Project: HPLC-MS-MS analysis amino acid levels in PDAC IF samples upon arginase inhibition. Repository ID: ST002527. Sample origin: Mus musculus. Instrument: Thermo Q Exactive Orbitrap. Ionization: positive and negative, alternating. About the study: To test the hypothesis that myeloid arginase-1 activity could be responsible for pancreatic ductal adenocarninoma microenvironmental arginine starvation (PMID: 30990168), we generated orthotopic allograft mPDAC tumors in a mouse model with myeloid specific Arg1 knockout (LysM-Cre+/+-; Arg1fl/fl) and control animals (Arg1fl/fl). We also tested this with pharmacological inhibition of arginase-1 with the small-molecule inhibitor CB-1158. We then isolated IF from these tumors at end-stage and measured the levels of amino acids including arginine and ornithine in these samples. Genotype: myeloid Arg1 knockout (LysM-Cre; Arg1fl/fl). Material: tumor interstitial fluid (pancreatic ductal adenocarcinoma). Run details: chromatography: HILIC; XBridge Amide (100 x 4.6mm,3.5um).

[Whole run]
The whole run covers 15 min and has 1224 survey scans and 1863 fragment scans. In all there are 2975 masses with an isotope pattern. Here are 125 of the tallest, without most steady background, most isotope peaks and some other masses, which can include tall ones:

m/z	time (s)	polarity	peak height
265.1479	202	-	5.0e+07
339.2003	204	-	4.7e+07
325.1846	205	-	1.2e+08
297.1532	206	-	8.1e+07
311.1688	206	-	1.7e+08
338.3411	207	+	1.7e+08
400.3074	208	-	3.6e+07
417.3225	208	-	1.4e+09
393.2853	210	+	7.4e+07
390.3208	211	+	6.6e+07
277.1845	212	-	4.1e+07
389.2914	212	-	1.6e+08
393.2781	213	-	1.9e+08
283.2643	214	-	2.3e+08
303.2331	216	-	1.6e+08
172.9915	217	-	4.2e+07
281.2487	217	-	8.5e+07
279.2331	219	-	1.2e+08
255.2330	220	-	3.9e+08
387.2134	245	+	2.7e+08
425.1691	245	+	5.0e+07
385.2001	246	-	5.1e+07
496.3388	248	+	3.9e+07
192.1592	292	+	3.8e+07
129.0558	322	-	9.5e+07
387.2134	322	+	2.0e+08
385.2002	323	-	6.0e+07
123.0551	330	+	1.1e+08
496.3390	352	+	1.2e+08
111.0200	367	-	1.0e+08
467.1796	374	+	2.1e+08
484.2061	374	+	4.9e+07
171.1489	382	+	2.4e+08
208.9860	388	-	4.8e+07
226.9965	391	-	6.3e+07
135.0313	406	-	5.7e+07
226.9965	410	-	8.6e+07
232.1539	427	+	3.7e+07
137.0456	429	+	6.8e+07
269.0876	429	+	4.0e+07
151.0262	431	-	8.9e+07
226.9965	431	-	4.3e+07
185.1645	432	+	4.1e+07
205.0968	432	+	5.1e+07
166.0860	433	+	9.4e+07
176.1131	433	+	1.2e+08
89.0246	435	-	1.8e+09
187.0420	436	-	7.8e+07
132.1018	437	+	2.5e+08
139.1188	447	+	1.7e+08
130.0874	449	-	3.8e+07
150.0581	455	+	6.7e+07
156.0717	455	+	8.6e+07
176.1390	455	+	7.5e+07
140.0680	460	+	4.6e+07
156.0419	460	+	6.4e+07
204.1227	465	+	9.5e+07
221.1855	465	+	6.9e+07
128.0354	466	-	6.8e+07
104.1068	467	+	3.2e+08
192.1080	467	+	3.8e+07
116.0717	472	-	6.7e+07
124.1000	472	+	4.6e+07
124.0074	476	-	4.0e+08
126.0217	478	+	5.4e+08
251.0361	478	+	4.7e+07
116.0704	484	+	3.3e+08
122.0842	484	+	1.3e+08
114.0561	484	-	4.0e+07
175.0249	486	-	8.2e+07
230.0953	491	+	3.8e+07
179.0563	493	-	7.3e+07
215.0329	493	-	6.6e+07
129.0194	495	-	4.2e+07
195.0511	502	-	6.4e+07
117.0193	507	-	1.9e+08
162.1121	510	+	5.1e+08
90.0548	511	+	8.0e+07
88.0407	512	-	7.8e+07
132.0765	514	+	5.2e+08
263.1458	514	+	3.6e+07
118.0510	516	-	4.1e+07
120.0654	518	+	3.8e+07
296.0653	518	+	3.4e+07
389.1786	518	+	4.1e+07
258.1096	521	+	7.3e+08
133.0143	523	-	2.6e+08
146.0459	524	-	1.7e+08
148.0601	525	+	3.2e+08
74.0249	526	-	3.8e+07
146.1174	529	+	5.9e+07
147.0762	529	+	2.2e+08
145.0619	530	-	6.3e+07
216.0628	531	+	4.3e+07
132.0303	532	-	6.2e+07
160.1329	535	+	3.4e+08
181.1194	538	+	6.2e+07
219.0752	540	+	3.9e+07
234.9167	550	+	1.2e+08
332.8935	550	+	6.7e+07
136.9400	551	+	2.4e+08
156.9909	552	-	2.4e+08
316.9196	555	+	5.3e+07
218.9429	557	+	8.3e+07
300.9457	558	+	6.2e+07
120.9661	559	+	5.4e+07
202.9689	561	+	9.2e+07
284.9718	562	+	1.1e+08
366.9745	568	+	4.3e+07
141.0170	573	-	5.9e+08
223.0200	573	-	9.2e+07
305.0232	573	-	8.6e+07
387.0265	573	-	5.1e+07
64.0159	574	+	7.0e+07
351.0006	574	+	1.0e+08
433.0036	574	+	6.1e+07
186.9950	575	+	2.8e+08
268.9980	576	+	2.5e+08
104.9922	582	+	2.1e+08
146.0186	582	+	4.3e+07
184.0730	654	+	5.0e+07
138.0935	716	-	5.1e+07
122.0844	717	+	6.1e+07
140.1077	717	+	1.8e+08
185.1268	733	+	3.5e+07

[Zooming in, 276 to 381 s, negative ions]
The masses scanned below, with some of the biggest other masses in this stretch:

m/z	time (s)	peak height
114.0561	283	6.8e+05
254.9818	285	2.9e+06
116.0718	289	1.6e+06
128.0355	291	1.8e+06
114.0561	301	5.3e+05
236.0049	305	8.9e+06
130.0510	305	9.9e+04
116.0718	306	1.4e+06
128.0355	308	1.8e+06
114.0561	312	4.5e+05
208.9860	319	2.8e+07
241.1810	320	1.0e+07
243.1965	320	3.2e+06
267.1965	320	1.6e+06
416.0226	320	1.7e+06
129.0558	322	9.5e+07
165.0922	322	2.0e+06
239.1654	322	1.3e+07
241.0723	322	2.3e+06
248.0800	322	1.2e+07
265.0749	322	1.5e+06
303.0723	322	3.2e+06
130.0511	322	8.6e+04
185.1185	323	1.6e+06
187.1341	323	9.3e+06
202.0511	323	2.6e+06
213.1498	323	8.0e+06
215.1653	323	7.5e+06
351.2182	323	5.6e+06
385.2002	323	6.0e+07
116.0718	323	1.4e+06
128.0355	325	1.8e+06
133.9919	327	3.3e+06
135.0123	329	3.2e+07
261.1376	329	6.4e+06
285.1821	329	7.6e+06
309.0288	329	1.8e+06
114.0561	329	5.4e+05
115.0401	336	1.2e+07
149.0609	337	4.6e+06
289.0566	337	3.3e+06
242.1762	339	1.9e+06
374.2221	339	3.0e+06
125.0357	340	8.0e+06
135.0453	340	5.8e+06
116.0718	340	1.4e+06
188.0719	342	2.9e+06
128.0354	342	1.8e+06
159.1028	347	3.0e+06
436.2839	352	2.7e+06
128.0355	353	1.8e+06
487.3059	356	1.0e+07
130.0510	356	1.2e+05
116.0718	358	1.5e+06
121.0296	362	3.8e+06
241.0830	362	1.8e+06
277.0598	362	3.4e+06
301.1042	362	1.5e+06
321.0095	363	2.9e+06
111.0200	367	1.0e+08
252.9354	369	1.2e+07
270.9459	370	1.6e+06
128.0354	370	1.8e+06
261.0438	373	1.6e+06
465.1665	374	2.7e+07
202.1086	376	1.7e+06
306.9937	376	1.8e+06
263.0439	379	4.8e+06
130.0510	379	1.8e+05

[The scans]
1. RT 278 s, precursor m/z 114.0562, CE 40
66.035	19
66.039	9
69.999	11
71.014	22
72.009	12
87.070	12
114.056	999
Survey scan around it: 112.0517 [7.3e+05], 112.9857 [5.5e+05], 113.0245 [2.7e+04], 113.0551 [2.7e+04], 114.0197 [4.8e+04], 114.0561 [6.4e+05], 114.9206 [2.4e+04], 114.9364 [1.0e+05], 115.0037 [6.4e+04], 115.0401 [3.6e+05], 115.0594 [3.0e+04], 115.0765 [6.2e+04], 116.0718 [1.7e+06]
The ion is C5H8NO2-. Class: Carboxylic acids and derivatives.
Fragment ions: m/z 66.035 C4H4N- loss of CH4O2; m/z 71.014 C3H3O2- loss of C2H5N; m/z 72.009 C2H2NO2- loss of C3H6; m/z 114.056 C5H8NO2- precursor

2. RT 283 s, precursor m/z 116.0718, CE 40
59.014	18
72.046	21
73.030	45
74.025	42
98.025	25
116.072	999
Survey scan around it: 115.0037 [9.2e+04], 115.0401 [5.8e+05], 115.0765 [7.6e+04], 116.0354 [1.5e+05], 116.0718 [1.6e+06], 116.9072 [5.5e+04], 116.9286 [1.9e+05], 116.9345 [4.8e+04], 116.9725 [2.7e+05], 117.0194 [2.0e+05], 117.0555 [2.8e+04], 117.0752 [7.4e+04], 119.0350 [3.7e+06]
The ion is C5H10NO2-. Class: Carboxylic acids and derivatives.
Fragment ions: m/z 59.014 C2H3O2- loss of C3H7N; m/z 72.046 C3H6NO- loss of C2H4O; m/z 73.030 C3H5O2- loss of C2H5N; m/z 74.025 C2H4NO2- loss of C3H6; m/z 116.072 C5H10NO2- precursor

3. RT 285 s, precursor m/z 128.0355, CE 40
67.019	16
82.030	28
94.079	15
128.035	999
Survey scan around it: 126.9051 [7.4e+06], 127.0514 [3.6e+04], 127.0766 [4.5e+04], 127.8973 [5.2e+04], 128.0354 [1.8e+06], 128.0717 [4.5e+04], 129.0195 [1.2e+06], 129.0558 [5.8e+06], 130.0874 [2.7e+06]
The ion is C5H6NO3-.
Fragment ions: m/z 67.019 C4H3O- loss of CH3NO2; m/z 82.030 C4H4NO- loss of CH2O2; m/z 128.035 C5H6NO3- precursor

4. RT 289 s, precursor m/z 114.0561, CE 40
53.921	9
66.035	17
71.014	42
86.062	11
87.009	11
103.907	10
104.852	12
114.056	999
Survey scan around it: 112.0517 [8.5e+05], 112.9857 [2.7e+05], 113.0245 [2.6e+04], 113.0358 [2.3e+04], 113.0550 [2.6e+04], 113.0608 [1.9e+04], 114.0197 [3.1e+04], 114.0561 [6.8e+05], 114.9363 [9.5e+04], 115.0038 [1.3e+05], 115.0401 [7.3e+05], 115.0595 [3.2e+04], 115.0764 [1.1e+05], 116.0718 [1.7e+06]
The ion is C5H8NO2-.
Fragment ions: m/z 66.035 C4H4N- loss of CH4O2; m/z 71.014 C3H3O2- loss of C2H5N; m/z 114.056 C5H8NO2- precursor

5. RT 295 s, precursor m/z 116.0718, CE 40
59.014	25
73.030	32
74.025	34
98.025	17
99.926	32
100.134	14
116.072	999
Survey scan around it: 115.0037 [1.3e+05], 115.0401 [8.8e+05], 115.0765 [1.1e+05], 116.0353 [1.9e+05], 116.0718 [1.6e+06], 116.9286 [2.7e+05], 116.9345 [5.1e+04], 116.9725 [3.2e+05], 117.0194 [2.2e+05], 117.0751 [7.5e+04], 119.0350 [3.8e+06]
The ion is C5H10NO2-. Class: Carboxylic acids and derivatives.
Fragment ions: m/z 59.014 C2H3O2- loss of C3H7N; m/z 73.030 C3H5O2- loss of C2H5N; m/z 74.025 C2H4NO2- loss of C3H6; m/z 116.072 C5H10NO2- precursor

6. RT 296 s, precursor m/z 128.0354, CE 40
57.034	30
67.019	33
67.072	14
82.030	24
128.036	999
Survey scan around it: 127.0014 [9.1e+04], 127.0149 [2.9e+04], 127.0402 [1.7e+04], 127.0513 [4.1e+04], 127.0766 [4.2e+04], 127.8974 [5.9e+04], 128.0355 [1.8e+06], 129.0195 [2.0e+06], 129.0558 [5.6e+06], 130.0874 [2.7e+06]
The ion is C5H6NO3-.
Fragment ions: m/z 57.034 C3H5O- loss of C2HNO2; m/z 67.019 C4H3O- loss of CH3NO2; m/z 82.030 C4H4NO- loss of CH2O2; m/z 128.036 C5H6NO3- precursor

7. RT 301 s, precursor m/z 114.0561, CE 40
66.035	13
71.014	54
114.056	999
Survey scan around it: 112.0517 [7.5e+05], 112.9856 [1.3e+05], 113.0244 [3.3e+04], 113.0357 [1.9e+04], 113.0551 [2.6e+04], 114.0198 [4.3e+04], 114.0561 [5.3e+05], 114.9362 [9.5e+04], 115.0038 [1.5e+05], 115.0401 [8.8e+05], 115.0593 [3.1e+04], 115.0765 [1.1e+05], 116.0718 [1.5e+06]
The ion is C5H8NO2-.
Fragment ions: m/z 66.035 C4H4N- loss of CH4O2; m/z 71.014 C3H3O2- loss of C2H5N; m/z 114.056 C5H8NO2- precursor

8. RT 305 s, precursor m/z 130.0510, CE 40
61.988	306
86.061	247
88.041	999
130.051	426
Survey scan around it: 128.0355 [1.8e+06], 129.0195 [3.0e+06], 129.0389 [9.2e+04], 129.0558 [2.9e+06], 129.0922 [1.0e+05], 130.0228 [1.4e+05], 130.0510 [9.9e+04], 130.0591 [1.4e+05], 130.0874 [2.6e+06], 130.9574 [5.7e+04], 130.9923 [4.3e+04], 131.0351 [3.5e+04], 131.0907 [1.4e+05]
The ion is C5H8NO3-. Class: Carboxylic acids and derivatives.
Fragment ions: m/z 86.061 C4H8NO- loss of CO2; m/z 88.041 C3H6NO2- loss of C2H2O; m/z 130.051 C5H8NO3- precursor

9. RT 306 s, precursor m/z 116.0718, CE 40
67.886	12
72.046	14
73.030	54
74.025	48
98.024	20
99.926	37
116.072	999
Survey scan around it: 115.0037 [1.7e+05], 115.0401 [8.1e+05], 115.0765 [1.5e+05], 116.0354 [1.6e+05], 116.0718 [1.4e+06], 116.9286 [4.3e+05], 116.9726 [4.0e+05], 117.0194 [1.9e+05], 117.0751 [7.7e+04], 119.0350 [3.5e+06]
The ion is C5H10NO2-. Class: Carboxylic acids and derivatives.
Fragment ions: m/z 72.046 C3H6NO- loss of C2H4O; m/z 73.030 C3H5O2- loss of C2H5N; m/z 74.025 C2H4NO2- loss of C3H6; m/z 116.072 C5H10NO2- precursor

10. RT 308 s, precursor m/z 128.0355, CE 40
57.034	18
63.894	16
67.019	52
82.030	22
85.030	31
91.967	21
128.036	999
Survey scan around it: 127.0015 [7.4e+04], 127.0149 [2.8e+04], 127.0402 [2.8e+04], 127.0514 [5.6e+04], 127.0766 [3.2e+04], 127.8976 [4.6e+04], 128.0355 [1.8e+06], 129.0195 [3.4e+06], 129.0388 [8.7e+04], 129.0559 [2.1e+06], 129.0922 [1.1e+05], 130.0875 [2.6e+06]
The ion is C5H6NO3-.
Fragment ions: m/z 57.034 C3H5O- loss of C2HNO2; m/z 67.019 C4H3O- loss of CH3NO2; m/z 82.030 C4H4NO- loss of CH2O2; m/z 85.030 C4H5O2- loss of HNCO; m/z 128.036 C5H6NO3- precursor

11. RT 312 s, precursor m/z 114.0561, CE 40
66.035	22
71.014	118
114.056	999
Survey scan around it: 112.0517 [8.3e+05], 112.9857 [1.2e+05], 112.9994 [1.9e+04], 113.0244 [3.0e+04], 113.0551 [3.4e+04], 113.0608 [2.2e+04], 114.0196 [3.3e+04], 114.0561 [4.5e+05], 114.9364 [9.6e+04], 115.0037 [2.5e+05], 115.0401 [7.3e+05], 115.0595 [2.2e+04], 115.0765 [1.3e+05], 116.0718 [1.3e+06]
The ion is C5H8NO2-.
Fragment ions: m/z 66.035 C4H4N- loss of CH4O2; m/z 71.014 C3H3O2- loss of C2H5N; m/z 114.056 C5H8NO2- precursor

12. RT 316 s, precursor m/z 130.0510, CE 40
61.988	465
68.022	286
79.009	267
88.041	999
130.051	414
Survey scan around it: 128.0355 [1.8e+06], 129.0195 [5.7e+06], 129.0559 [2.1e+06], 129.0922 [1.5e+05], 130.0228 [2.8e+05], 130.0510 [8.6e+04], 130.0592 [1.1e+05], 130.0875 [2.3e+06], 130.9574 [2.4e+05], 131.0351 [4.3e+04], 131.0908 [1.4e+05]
The ion is C5H8NO3-. Class: Carboxylic acids and derivatives.
Fragment ions: m/z 88.041 C3H6NO2- loss of C2H2O; m/z 130.051 C5H8NO3- precursor

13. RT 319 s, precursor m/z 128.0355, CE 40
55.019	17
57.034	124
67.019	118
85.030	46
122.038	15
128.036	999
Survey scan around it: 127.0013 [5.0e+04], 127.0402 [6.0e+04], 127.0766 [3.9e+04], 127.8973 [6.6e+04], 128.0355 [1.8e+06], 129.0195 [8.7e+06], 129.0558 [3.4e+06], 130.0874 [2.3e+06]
The ion is C5H6NO3-.
Fragment ions: m/z 55.019 C3H3O- loss of C2H3NO2; m/z 57.034 C3H5O- loss of C2HNO2; m/z 67.019 C4H3O- loss of CH3NO2; m/z 85.030 C4H5O2- loss of HNCO; m/z 128.036 C5H6NO3- precursor

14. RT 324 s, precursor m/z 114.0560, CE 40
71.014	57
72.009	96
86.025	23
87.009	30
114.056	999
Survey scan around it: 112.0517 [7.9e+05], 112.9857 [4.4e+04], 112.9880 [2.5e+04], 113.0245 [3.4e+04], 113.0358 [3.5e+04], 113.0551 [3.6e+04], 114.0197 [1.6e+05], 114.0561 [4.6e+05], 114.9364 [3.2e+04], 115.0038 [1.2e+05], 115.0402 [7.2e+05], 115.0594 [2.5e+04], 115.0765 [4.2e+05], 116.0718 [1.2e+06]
The ion is C5H8NO2-. Class: Carboxylic acids and derivatives.
Fragment ions: m/z 71.014 C3H3O2- loss of C2H5N; m/z 72.009 C2H2NO2- loss of C3H6; m/z 86.025 C3H4NO2- loss of C2H4; m/z 114.056 C5H8NO2- precursor

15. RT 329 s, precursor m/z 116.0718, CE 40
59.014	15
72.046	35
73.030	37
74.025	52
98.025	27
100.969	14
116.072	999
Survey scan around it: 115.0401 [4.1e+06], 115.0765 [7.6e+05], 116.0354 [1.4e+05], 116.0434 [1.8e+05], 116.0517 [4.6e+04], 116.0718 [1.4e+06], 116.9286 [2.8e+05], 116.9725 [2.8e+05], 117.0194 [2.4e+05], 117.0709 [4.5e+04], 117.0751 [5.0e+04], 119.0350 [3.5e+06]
The ion is C5H10NO2-. Class: Carboxylic acids and derivatives.
Fragment ions: m/z 59.014 C2H3O2- loss of C3H7N; m/z 72.046 C3H6NO- loss of C2H4O; m/z 73.030 C3H5O2- loss of C2H5N; m/z 74.025 C2H4NO2- loss of C3H6; m/z 116.072 C5H10NO2- precursor

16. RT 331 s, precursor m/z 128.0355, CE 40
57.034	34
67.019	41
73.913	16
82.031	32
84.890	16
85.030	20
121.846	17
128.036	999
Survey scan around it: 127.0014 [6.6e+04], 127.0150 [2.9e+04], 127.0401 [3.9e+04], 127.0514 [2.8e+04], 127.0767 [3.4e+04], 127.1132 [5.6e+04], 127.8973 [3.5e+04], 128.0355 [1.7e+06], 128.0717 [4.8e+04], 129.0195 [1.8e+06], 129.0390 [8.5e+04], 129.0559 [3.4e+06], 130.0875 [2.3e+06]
The ion is C5H6NO3-.
Fragment ions: m/z 57.034 C3H5O- loss of C2HNO2; m/z 67.019 C4H3O- loss of CH3NO2; m/z 82.031 C4H4NO- loss of CH2O2; m/z 85.030 C4H5O2- loss of HNCO; m/z 128.036 C5H6NO3- precursor

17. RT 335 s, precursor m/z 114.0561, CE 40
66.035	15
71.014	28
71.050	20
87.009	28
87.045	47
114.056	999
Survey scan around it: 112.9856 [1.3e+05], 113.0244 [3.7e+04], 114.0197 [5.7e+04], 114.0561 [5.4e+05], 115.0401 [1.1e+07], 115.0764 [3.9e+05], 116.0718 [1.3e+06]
The ion is C5H8NO2-.
Fragment ions: m/z 66.035 C4H4N- loss of CH4O2; m/z 71.014 C3H3O2- loss of C2H5N; m/z 71.050 C4H7O- loss of HNCO; m/z 87.045 C4H7O2- loss of HCN; m/z 114.056 C5H8NO2- precursor

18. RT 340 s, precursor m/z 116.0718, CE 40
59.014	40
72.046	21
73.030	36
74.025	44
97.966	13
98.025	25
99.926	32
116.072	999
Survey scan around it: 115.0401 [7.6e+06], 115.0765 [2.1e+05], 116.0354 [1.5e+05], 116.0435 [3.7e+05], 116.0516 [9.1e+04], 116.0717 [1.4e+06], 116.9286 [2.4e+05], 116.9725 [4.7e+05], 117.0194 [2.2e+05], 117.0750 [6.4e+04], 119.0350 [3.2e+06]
The ion is C5H10NO2-. Class: Carboxylic acids and derivatives.
Fragment ions: m/z 59.014 C2H3O2- loss of C3H7N; m/z 72.046 C3H6NO- loss of C2H4O; m/z 73.030 C3H5O2- loss of C2H5N; m/z 74.025 C2H4NO2- loss of C3H6; m/z 116.072 C5H10NO2- precursor

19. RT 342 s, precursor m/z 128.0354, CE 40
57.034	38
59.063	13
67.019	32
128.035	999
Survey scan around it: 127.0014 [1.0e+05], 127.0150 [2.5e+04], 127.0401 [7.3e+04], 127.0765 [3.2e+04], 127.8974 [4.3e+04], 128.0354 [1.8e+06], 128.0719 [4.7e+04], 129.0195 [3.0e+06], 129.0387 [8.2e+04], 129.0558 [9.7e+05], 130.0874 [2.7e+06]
The ion is C5H6NO3-.
Fragment ions: m/z 57.034 C3H5O- loss of C2HNO2; m/z 67.019 C4H3O- loss of CH3NO2; m/z 128.035 C5H6NO3- precursor

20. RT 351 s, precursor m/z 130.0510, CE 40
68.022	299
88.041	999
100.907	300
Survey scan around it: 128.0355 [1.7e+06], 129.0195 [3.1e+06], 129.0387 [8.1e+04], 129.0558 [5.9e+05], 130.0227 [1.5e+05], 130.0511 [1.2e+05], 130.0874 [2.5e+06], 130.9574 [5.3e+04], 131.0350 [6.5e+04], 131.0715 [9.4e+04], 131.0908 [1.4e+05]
The ion is C5H8NO3-.
Fragment ions: m/z 88.041 C3H6NO2- loss of C2H2O

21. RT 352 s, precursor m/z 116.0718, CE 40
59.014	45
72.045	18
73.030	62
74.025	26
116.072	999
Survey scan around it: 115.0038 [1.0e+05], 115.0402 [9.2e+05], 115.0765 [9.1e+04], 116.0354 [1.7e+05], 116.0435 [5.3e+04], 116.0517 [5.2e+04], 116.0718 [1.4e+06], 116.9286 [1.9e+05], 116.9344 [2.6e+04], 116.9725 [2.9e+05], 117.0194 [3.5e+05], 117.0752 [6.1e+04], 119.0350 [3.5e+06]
The ion is C5H10NO2-. Class: Carboxylic acids and derivatives.
Fragment ions: m/z 59.014 C2H3O2- loss of C3H7N; m/z 72.045 C3H6NO- loss of C2H4O; m/z 73.030 C3H5O2- loss of C2H5N; m/z 74.025 C2H4NO2- loss of C3H6; m/z 116.072 C5H10NO2- precursor

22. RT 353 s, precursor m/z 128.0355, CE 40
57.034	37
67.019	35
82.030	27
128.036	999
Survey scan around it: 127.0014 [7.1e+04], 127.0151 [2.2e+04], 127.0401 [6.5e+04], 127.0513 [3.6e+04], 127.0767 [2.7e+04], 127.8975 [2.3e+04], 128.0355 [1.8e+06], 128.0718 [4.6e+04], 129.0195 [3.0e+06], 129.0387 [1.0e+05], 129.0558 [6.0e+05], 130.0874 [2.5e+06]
The ion is C5H6NO3-. Class: Carboxylic acids and derivatives.
Fragment ions: m/z 57.034 C3H5O- loss of C2HNO2; m/z 67.019 C4H3O- loss of CH3NO2; m/z 82.030 C4H4NO- loss of CH2O2; m/z 128.036 C5H6NO3- precursor

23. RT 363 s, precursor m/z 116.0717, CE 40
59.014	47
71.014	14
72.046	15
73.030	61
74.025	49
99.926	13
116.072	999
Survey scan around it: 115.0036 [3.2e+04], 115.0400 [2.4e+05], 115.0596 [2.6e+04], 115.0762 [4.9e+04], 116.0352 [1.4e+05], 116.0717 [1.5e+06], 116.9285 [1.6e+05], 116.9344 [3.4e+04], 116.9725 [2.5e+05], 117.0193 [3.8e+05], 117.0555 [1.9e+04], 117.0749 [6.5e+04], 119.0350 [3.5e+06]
The ion is C5H10NO2-. Class: Carboxylic acids and derivatives.
Fragment ions: m/z 59.014 C2H3O2- loss of C3H7N; m/z 71.014 C3H3O2- loss of C2H7N; m/z 72.046 C3H6NO- loss of C2H4O; m/z 73.030 C3H5O2- loss of C2H5N; m/z 74.025 C2H4NO2- loss of C3H6; m/z 116.072 C5H10NO2- precursor

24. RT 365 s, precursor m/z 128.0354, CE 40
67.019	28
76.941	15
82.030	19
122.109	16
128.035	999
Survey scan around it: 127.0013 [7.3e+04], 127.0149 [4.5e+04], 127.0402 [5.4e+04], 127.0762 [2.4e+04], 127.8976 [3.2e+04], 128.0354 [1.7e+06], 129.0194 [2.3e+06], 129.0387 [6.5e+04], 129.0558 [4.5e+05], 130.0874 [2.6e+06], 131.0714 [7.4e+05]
The ion is C5H6NO3-.
Fragment ions: m/z 67.019 C4H3O- loss of CH3NO2; m/z 82.030 C4H4NO- loss of CH2O2; m/z 128.035 C5H6NO3- precursor

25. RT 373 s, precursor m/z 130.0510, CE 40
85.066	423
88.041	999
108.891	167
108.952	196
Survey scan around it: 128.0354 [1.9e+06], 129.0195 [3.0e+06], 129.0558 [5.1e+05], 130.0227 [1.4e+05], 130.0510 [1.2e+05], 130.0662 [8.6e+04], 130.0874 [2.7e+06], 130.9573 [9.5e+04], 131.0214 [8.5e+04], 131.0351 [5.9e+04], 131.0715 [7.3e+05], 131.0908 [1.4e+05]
The ion is C5H8NO3-.
Fragment ions: m/z 88.041 C3H6NO2- loss of C2H2O

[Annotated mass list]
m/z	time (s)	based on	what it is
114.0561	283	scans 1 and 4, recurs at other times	C5H8NO2- (perhaps background, or a peak's tail)
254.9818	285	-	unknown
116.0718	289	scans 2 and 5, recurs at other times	C5H10NO2- (perhaps background, or a peak's tail)
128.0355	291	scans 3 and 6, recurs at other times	C5H6NO3- (perhaps background, or a peak's tail)
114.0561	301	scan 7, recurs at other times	C5H8NO2- (perhaps background, or a peak's tail)
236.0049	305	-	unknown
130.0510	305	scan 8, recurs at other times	C5H8NO3- (perhaps background, or a peak's tail)
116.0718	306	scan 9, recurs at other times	C5H10NO2- (perhaps background, or a peak's tail)
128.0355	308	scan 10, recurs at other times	C5H6NO3- (perhaps background, or a peak's tail)
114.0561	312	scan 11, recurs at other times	C5H8NO2- (perhaps background, or a peak's tail)
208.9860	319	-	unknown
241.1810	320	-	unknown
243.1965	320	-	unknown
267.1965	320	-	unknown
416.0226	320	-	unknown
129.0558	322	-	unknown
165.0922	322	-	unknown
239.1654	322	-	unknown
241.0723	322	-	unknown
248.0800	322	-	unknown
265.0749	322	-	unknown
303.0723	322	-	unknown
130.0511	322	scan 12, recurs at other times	C5H8NO3- (perhaps background, or a peak's tail)
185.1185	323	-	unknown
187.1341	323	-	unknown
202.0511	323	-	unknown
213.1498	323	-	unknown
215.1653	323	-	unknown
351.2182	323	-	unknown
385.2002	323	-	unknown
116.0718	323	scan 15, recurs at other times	C5H10NO2- (perhaps background, or a peak's tail)
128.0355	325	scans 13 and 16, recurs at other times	C5H6NO3- (perhaps background, or a peak's tail)
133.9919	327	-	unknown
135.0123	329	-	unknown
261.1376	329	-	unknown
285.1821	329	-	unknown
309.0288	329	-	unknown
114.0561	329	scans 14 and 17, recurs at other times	C5H8NO2- (perhaps background, or a peak's tail)
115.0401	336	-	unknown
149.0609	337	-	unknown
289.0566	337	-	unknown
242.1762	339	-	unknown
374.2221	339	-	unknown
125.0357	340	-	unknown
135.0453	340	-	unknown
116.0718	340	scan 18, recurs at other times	C5H10NO2- (perhaps background, or a peak's tail)
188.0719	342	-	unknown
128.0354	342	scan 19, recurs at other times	C5H6NO3- (perhaps background, or a peak's tail)
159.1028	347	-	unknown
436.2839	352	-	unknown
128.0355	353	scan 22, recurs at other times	C5H6NO3- (perhaps background, or a peak's tail)
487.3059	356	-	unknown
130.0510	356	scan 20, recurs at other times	C5H8NO3- (perhaps background, or a peak's tail)
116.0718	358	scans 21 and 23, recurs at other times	C5H10NO2- (perhaps background, or a peak's tail)
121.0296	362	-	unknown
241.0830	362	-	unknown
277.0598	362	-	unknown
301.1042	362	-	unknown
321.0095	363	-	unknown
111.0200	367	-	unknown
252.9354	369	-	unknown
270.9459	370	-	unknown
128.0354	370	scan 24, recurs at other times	C5H6NO3- (perhaps background, or a peak's tail)
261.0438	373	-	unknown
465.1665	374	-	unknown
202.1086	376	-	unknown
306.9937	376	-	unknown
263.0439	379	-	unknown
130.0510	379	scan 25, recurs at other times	C5H8NO3- (perhaps background, or a peak's tail)